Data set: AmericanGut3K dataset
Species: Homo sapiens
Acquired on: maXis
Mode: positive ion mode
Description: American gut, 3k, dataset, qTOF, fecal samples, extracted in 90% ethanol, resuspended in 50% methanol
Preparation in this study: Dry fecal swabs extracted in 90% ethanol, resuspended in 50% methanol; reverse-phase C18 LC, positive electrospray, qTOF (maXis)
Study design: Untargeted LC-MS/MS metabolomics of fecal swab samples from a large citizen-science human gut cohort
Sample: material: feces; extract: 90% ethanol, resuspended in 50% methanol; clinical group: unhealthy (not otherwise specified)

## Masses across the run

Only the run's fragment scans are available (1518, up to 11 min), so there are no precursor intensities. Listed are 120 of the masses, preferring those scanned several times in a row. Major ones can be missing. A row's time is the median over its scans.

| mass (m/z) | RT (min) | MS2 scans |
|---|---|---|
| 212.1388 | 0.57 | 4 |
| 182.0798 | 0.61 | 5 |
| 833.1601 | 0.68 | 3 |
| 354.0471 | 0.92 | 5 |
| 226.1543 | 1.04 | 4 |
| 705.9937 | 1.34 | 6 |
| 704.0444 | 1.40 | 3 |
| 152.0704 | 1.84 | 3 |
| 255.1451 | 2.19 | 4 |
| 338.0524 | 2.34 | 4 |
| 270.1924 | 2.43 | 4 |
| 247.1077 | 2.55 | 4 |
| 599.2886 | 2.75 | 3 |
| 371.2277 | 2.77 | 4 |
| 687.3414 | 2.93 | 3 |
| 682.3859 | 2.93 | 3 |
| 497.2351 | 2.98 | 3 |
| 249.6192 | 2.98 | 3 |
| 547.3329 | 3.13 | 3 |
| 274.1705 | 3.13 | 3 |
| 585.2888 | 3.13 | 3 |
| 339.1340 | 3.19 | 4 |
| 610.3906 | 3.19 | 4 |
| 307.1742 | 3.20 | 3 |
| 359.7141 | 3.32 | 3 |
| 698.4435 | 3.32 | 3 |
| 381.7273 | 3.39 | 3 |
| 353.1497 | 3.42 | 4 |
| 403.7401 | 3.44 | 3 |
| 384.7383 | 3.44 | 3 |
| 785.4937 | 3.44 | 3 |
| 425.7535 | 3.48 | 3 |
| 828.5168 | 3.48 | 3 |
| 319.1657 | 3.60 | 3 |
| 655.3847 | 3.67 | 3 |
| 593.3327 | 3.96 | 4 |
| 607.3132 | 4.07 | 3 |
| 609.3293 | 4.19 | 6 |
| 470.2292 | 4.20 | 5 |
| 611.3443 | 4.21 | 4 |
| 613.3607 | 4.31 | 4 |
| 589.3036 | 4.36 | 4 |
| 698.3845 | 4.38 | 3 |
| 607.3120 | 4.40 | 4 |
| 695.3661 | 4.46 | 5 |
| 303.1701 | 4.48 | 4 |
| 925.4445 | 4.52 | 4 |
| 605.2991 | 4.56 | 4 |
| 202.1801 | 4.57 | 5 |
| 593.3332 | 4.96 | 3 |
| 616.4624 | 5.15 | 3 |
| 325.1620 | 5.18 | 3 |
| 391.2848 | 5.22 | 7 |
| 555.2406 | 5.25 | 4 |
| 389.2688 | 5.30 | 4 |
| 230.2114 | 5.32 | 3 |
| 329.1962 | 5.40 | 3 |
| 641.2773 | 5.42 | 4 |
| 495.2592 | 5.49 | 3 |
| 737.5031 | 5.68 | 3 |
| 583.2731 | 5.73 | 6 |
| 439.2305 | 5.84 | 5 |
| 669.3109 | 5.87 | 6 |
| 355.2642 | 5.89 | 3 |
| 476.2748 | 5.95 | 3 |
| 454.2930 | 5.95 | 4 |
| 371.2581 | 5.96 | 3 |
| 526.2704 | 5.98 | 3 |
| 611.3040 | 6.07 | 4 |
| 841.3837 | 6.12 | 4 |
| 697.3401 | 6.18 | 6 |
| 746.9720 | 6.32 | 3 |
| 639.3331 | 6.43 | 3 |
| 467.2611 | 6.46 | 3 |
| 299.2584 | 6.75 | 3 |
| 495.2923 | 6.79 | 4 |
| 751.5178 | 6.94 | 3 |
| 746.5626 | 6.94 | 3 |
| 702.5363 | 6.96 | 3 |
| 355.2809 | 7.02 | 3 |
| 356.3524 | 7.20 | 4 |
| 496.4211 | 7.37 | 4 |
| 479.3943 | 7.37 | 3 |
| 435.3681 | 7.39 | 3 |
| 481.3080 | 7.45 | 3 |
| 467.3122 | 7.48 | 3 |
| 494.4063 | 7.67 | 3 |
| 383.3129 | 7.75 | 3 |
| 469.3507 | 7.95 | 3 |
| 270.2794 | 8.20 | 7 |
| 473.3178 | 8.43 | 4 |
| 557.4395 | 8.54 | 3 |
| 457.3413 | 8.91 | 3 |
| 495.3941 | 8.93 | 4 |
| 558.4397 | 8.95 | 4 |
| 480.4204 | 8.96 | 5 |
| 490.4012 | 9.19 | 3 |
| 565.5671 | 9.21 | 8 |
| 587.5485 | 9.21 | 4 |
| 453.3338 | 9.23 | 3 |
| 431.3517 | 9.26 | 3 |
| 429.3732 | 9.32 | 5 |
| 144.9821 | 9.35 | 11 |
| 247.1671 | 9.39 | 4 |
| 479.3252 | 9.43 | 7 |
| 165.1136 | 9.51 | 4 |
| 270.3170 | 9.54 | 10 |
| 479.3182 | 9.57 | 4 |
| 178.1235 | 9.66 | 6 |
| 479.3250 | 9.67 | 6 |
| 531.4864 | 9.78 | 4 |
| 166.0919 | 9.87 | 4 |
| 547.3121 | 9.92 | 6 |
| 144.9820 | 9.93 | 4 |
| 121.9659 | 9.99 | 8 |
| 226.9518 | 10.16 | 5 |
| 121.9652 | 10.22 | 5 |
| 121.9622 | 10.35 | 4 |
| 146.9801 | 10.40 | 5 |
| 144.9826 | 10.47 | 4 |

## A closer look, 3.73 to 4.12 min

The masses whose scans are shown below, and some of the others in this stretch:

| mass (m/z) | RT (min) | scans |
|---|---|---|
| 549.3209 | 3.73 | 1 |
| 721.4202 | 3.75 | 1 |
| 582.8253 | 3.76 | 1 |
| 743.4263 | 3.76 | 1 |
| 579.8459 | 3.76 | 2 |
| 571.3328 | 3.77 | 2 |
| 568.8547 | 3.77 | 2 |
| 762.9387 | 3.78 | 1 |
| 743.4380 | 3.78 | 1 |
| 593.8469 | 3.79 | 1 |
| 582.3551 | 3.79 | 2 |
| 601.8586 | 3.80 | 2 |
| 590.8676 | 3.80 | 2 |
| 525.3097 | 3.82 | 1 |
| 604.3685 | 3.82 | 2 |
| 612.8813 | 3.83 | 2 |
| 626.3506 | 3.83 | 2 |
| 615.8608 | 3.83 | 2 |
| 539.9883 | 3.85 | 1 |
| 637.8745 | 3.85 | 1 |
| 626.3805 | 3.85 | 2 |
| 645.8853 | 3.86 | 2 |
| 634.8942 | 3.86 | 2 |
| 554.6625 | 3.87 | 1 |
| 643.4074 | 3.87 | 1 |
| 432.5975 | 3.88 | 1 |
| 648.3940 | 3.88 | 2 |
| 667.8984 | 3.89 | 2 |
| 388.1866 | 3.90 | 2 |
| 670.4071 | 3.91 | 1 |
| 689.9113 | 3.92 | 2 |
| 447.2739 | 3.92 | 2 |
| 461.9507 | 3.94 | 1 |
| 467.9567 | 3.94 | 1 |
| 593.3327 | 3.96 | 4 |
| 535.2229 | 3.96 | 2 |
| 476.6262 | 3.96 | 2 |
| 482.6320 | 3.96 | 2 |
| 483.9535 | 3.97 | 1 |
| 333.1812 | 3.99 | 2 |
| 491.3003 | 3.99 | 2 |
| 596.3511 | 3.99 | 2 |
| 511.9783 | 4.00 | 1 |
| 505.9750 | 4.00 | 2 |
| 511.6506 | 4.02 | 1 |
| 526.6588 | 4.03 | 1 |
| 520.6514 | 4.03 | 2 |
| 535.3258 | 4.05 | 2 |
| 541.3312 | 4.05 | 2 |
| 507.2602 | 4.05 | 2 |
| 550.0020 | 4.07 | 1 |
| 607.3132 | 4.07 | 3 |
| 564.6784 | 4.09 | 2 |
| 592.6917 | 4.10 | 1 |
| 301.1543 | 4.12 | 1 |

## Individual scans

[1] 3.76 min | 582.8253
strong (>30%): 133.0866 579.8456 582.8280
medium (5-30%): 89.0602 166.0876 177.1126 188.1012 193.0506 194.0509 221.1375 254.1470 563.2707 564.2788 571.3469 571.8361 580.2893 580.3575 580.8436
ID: Low-mass fragments fit 133.0866 C6H13O3+, 89.0602 C4H9O2+. Often a marker: 133.0866 (polyethylene glycol unit), 89.0602 (polyethylene glycol unit); isomers are possible. No formula scored well. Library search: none.

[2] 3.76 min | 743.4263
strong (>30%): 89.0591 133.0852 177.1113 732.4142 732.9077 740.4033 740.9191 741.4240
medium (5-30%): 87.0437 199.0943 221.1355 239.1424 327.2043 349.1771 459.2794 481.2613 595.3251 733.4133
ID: Low-mass fragments fit 89.0591 C4H9O2+, 87.0437 C4H7O2+. Often a marker: 89.0591 (polyethylene glycol unit); isomers are possible. No formula scored well. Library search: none.

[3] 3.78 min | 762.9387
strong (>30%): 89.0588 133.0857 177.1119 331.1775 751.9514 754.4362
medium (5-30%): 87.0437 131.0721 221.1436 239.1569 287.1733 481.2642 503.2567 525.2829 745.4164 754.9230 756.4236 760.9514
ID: Low-mass fragments fit 89.0588 C4H9O2+, 87.0437 C4H7O2+. Often a marker: 89.0588 (polyethylene glycol unit); isomers are possible. No formula scored well. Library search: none.

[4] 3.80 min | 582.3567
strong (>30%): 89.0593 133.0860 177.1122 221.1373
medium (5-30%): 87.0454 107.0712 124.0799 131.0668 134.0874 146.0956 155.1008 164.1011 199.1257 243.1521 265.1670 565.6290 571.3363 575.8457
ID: Low-mass fragments fit 146.0956 C10H12N+, 133.0860 C6H13O3+, 89.0593 C4H9O2+. Often a marker: 133.0860 (polyethylene glycol unit), 89.0593 (polyethylene glycol unit); isomers are possible. No formula scored well. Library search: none.

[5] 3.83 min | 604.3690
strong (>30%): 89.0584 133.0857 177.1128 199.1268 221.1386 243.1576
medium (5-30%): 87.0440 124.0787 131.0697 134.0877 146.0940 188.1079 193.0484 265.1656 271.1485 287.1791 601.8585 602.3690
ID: Ion formula probably C30H54NO11+. This scan alone may not settle the call. (p = 0.81).
Fragment ions:
  m/z 87.0440 C4H7O2+
  m/z 131.0697 C6H11O3+
  m/z 133.0857 C6H13O3+
  m/z 193.0484 C10H9O4+
  m/z 221.1386 C10H21O5+
  m/z 243.1576 C13H23O4+
  m/z 265.1656 C12H25O6+
  m/z 271.1485 C21H19+
  m/z 287.1791 C22H23+

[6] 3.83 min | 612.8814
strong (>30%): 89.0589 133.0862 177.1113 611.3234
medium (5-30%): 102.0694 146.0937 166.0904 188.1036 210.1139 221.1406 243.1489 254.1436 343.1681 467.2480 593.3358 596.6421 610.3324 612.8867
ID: Low-mass fragments fit 133.0862 C6H13O3+, 89.0589 C4H9O2+. Often a marker: 133.0862 (polyethylene glycol unit), 89.0589 (polyethylene glycol unit); isomers are possible. No formula scored well. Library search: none.

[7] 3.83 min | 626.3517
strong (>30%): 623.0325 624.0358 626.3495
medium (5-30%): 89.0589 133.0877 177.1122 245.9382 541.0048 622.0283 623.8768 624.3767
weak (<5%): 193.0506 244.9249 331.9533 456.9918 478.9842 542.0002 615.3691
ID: Ion formula probably C30H53NNaO11+. This ion alone may not settle the call. Much of the strong signal is not assigned to this ion.

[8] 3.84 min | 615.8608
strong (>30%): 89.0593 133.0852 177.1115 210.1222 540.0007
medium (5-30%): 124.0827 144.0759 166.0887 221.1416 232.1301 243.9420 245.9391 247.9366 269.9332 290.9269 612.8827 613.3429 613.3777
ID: Low-mass fragments fit 144.0759 C5H10N3O2+, 89.0593 C4H9O2+. Often a marker: 89.0593 (polyethylene glycol unit); isomers are possible. No formula scored well. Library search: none.

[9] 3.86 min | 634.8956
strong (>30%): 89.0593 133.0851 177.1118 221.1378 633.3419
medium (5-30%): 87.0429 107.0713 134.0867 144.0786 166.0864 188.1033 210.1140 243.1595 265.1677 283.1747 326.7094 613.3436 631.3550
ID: Low-mass fragments fit 89.0593 C4H9O2+, 87.0429 C4H7O2+. Often a marker: 89.0593 (polyethylene glycol unit); isomers are possible. No formula scored well. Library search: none.

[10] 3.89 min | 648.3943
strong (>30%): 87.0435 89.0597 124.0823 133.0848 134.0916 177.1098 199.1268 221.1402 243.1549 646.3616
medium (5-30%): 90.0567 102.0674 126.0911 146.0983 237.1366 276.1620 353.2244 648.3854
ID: Ion formula probably C32H58NO12+. This scan alone may not settle the call.

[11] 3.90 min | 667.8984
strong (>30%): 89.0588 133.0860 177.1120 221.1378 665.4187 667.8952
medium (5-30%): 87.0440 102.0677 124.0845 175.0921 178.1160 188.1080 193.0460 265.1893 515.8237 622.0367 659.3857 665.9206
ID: Low-mass fragments fit 133.0860 C6H13O3+, 89.0588 C4H9O2+, 87.0440 C4H7O2+. Often a marker: 133.0860 (polyethylene glycol unit), 89.0588 (polyethylene glycol unit); isomers are possible. No formula scored well. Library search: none.

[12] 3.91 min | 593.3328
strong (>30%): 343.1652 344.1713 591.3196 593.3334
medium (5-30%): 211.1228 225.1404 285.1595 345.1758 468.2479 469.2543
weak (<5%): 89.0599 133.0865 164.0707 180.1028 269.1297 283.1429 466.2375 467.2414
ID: Likely formula C33H44N4O6 ([M+H]+, ion C33H45N4O6+). (p = 0.85). Class: Tetrapyrroles and derivatives.
Ranked candidates for C33H44N4O6 [M+H]+:
  CCC1=C(C)C(=O)NC1CC1=NC(=Cc2[nH]c(CC3NC(=O)C(CC)C3C)c(C)c2CCC(=O)O)C(CCC(=O)O)=C1C (in silico) (0.12)
  CCC=C(C)C(Cc1[nH]c(C=C2N=C(CC3NC(=O)C(C)=C3CC)C(C)=C2CCC(=O)O)c(CCC(=O)O)c1C)NC=O (0.04)
  not listed (0.84)
Fragment ions:
  m/z 211.1228 C14H15N2+
  m/z 283.1429 C17H19N2O2+
  m/z 285.1595 C17H21N2O2+
  m/z 343.1652 C19H23N2O4+
  m/z 344.1713 C19H24N2O4+•
  m/z 466.2375 C31H32NO3+
  m/z 468.2479 C26H34N3O5+
  m/z 593.3334 precursor

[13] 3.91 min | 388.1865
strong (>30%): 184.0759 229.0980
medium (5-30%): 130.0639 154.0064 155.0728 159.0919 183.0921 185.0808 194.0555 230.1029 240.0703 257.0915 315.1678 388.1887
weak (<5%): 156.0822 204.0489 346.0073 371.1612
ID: Candidate ion formulas, none certain: C20H26N3O5+ 0.80. The first would be C20H25N3O5 as [M+H]+. If C20H26N3O5+: peaks explained: 371.1612 C20H23N2O5+, 315.1678 C18H23N2O3+, 257.0915 C14H13N2O3+, 229.0980 C13H13N2O2+, 194.0555 C8H8N3O3+, 184.0759 C12H10NO+, 183.0921 C12H11N2+, 159.0919 C10H11N2+, 130.0639 C9H8N+. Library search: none.

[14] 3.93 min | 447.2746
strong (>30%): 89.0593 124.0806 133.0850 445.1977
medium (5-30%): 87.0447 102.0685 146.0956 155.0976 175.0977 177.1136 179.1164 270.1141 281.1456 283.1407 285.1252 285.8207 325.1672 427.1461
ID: Low-mass fragments fit 146.0956 C10H12N+, 89.0593 C4H9O2+, 87.0447 C4H7O2+. Often a marker: 89.0593 (polyethylene glycol unit); isomers are possible. No formula scored well. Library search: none.

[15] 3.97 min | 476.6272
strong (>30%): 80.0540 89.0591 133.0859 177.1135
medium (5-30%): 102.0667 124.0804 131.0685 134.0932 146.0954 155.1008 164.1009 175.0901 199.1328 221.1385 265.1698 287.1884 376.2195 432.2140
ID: Low-mass fragments fit 146.0954 C10H12N+, 133.0859 C6H13O3+, 89.0591 C4H9O2+. Often a marker: 133.0859 (polyethylene glycol unit), 89.0591 (polyethylene glycol unit); isomers are possible. No formula scored well. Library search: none.

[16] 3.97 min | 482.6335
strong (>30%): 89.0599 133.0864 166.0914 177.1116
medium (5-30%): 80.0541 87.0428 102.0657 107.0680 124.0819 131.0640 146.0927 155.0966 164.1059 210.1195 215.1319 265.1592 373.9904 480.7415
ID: Low-mass fragments fit 133.0864 C6H13O3+, 102.0657 C3H8N3O+, 89.0599 C4H9O2+. Often a marker: 133.0864 (polyethylene glycol unit), 89.0599 (polyethylene glycol unit); isomers are possible. No formula scored well. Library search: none.

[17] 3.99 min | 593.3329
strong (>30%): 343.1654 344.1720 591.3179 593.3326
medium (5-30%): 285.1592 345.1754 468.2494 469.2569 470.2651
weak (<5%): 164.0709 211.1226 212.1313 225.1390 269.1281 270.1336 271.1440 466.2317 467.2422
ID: Likely formula C33H44N4O6 ([M+H]+, ion C33H45N4O6+). (p = 0.86). Class: Tetrapyrroles and derivatives.
Ranked candidates for C33H44N4O6 [M+H]+:
  CCC1=C(C)C(=O)NC1CC1=NC(=Cc2[nH]c(CC3NC(=O)C(CC)C3C)c(C)c2CCC(=O)O)C(CCC(=O)O)=C1C (in silico) (0.12)
  CCC=C(C)C(Cc1[nH]c(C=C2N=C(CC3NC(=O)C(C)=C3CC)C(C)=C2CCC(=O)O)c(CCC(=O)O)c1C)NC=O (0.04)
  not listed (0.84)
Fragment ions:
  m/z 211.1226 C14H15N2+
  m/z 225.1390 C15H17N2+
  m/z 285.1592 C17H21N2O2+
  m/z 343.1654 C19H23N2O4+
  m/z 344.1720 C19H24N2O4+•
  m/z 469.2569 C28H37O6+
  m/z 593.3326 precursor

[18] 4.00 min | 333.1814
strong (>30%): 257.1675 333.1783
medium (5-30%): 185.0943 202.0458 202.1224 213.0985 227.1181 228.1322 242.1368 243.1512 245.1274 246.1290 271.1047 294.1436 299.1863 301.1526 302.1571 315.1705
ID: Ion formula probably C18H25N2O4+. This scan alone may not settle the call.

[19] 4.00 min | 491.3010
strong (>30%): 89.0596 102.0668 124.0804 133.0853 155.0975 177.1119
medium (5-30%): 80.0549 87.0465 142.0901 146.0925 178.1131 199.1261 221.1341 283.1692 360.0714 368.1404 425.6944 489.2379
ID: Ion formula probably C28H43O7+. This scan alone may not settle the call. (p = 0.71).
Fragment ions:
  m/z 283.1692 C19H23O2+

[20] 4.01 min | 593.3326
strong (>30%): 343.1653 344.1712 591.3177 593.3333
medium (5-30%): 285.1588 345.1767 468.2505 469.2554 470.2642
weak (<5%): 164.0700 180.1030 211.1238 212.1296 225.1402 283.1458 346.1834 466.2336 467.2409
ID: Likely formula C33H44N4O6 ([M+H]+, ion C33H45N4O6+). (p = 0.86). Class: Tetrapyrroles and derivatives.
Ranked candidates for C33H44N4O6 [M+H]+:
  CCC1=C(C)C(=O)NC1CC1=NC(=Cc2[nH]c(CC3NC(=O)C(CC)C3C)c(C)c2CCC(=O)O)C(CCC(=O)O)=C1C (in silico) (0.12)
  CCC=C(C)C(Cc1[nH]c(C=C2N=C(CC3NC(=O)C(C)=C3CC)C(C)=C2CCC(=O)O)c(CCC(=O)O)c1C)NC=O (0.04)
  not listed (0.84)
Fragment ions:
  m/z 211.1238 C14H15N2+
  m/z 285.1588 C17H21N2O2+
  m/z 343.1653 C19H23N2O4+
  m/z 344.1712 C19H24N2O4+•
  m/z 469.2554 C28H37O6+
  m/z 470.2642 C26H36N3O5+
  m/z 593.3333 precursor

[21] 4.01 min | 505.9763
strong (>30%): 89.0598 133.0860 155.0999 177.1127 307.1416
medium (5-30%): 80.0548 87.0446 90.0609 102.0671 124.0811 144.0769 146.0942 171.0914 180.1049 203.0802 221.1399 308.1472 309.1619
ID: Low-mass fragments fit 171.0914 C11H11N2+, 133.0860 C6H13O3+, 89.0598 C4H9O2+, 87.0446 C4H7O2+. Often a marker: 133.0860 (polyethylene glycol unit), 89.0598 (polyethylene glycol unit); isomers are possible. No formula scored well. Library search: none.

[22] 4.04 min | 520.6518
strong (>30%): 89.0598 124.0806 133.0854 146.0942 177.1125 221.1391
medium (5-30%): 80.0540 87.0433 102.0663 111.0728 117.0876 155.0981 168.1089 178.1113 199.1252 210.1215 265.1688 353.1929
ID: Low-mass fragments fit 89.0598 C4H9O2+, 87.0433 C4H7O2+. Often a marker: 89.0598 (polyethylene glycol unit); isomers are possible. No formula scored well. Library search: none.

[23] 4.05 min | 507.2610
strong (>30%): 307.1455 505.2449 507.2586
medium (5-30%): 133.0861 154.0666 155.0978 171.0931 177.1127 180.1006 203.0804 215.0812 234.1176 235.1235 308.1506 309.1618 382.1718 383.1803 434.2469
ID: Low-mass fragments fit 133.0861 C6H13O3+. Often a marker: 133.0861 (polyethylene glycol unit); isomers are possible. No formula scored well. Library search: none.

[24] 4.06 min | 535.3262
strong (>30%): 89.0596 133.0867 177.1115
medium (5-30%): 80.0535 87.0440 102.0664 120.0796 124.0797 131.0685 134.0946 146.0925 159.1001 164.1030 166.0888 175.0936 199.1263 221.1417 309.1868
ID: Ion formula probably C30H47O8+. This scan alone may not settle the call. (p = 0.85).
Fragment ions:
  m/z 87.0440 C4H7O2+

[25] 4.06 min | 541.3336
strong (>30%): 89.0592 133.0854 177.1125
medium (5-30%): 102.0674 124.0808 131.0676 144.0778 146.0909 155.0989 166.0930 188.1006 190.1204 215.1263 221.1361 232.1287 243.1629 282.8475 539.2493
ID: Low-mass fragments fit 89.0592 C4H9O2+. Often a marker: 89.0592 (polyethylene glycol unit); isomers are possible. No formula scored well. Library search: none.

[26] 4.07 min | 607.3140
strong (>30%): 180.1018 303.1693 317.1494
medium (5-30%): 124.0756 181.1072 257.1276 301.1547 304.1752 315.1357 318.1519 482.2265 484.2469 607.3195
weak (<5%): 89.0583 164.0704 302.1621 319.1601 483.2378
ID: Likely formula C33H42N4O7 ([M+H]+, ion C33H43N4O7+). (p = 0.84).
Fragment ions:
  m/z 124.0756 C7H10NO+
  m/z 164.0704 C9H10NO2+
  m/z 180.1018 C10H14NO2+
  m/z 257.1276 C15H17N2O2+
  m/z 301.1547 C17H21N2O3+
  m/z 303.1693 C17H23N2O3+
  m/z 317.1494 C17H21N2O4+
  m/z 319.1601 C12H23N4O6+
  m/z 482.2265 C26H32N3O6+
  m/z 483.2378 C28H35O7+
  m/z 484.2469 C31H34NO4+

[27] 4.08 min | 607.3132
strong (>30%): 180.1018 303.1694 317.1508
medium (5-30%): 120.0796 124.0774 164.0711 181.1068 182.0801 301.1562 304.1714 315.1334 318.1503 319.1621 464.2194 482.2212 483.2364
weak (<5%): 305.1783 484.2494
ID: Likely formula C33H42N4O7 ([M+H]+, ion C33H43N4O7+). (p = 0.85). Class: Tetrapyrroles and derivatives.
Fragment ions:
  m/z 120.0796 C8H10N+
  m/z 164.0711 C9H10NO2+
  m/z 180.1018 C10H14NO2+
  m/z 182.0801 C9H12NO3+
  m/z 303.1694 C17H23N2O3+
  m/z 315.1334 C17H19N2O4+
  m/z 318.1503 C21H20NO2+
  m/z 482.2212 C30H30N2O4+•
  m/z 483.2364 C28H35O7+
  m/z 484.2494 C31H34NO4+

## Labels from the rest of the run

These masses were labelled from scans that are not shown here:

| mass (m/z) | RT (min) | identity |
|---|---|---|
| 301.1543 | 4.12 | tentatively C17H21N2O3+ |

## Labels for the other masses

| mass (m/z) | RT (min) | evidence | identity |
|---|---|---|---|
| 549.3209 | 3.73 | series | likely an ethoxylated polymer, in a series with steps of C2H4O |
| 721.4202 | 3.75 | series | likely an ethoxylated polymer, in a series with steps of C2H4O |
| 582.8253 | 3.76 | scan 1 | unknown |
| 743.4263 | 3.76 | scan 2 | unknown |
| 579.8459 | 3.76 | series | likely an ethoxylated polymer, in a series with steps of C2H4O |
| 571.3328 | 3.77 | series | likely an ethoxylated polymer, in a series with steps of C2H4O |
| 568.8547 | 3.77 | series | likely an ethoxylated polymer, in a series with steps of C2H4O |
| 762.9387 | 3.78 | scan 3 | unknown |
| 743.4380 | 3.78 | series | likely an ethoxylated polymer, in a series with steps of C2H4O |
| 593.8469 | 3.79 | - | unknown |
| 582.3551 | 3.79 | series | likely an ethoxylated polymer, in a series with steps of C2H4O |
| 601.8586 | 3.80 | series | likely an ethoxylated polymer, in a series with steps of C2H4O |
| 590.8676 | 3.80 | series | likely an ethoxylated polymer, in a series with steps of C2H4O |
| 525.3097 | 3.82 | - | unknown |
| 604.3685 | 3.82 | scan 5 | tentatively C30H54NO11+, in a PEG-type series, so probably a contaminant |
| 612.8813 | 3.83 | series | likely an ethoxylated polymer, in a series with steps of C2H4O |
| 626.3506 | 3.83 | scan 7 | tentatively C30H53NNaO11+ (the spectrum may be mixed) |
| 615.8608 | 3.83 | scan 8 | unknown |
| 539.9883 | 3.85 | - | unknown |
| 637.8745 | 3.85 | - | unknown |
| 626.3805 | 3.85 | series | likely an ethoxylated polymer, in a series with steps of C2H4O |
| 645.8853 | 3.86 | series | likely an ethoxylated polymer, in a series with steps of C2H4O |
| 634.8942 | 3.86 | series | likely an ethoxylated polymer, in a series with steps of C2H4O |
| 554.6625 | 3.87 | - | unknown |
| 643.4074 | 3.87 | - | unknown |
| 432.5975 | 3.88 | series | likely an ethoxylated polymer, in a series with steps of C2H4O |
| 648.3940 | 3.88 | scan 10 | tentatively C32H58NO12+, in a PEG-type series, so probably a contaminant |
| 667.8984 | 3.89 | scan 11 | unknown |
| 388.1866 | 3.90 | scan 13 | unknown |
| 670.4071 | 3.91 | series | likely an ethoxylated polymer, in a series with steps of C2H4O |
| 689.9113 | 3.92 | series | likely an ethoxylated polymer, in a series with steps of C2H4O |
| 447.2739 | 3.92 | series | likely an ethoxylated polymer, in a series with steps of C2H4O |
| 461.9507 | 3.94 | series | likely an ethoxylated polymer, in a series with steps of C2H4O |
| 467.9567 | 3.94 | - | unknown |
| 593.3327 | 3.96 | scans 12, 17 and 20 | probably C33H44N4O6 [M+H]+ |
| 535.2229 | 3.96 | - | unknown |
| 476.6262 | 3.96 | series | likely an ethoxylated polymer, in a series with steps of C2H4O |
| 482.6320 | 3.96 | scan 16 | unknown |
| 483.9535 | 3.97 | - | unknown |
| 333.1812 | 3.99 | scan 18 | tentatively C18H25N2O4+ |
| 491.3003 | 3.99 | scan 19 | tentatively C28H43O7+, in a PEG-type series, so probably a contaminant |
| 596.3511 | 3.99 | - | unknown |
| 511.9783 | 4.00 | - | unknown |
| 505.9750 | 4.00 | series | likely an ethoxylated polymer, in a series with steps of C2H4O |
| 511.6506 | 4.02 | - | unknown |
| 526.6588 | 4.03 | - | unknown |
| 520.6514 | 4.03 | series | likely an ethoxylated polymer, in a series with steps of C2H4O |
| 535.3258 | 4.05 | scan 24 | tentatively C30H47O8+, in a PEG-type series, so probably a contaminant |
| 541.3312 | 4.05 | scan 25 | unknown |
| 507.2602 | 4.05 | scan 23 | unknown |
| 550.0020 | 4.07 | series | likely an ethoxylated polymer, in a series with steps of C2H4O |
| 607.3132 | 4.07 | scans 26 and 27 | probably C33H42N4O7 [M+H]+ |
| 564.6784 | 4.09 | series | likely an ethoxylated polymer, in a series with steps of C2H4O |
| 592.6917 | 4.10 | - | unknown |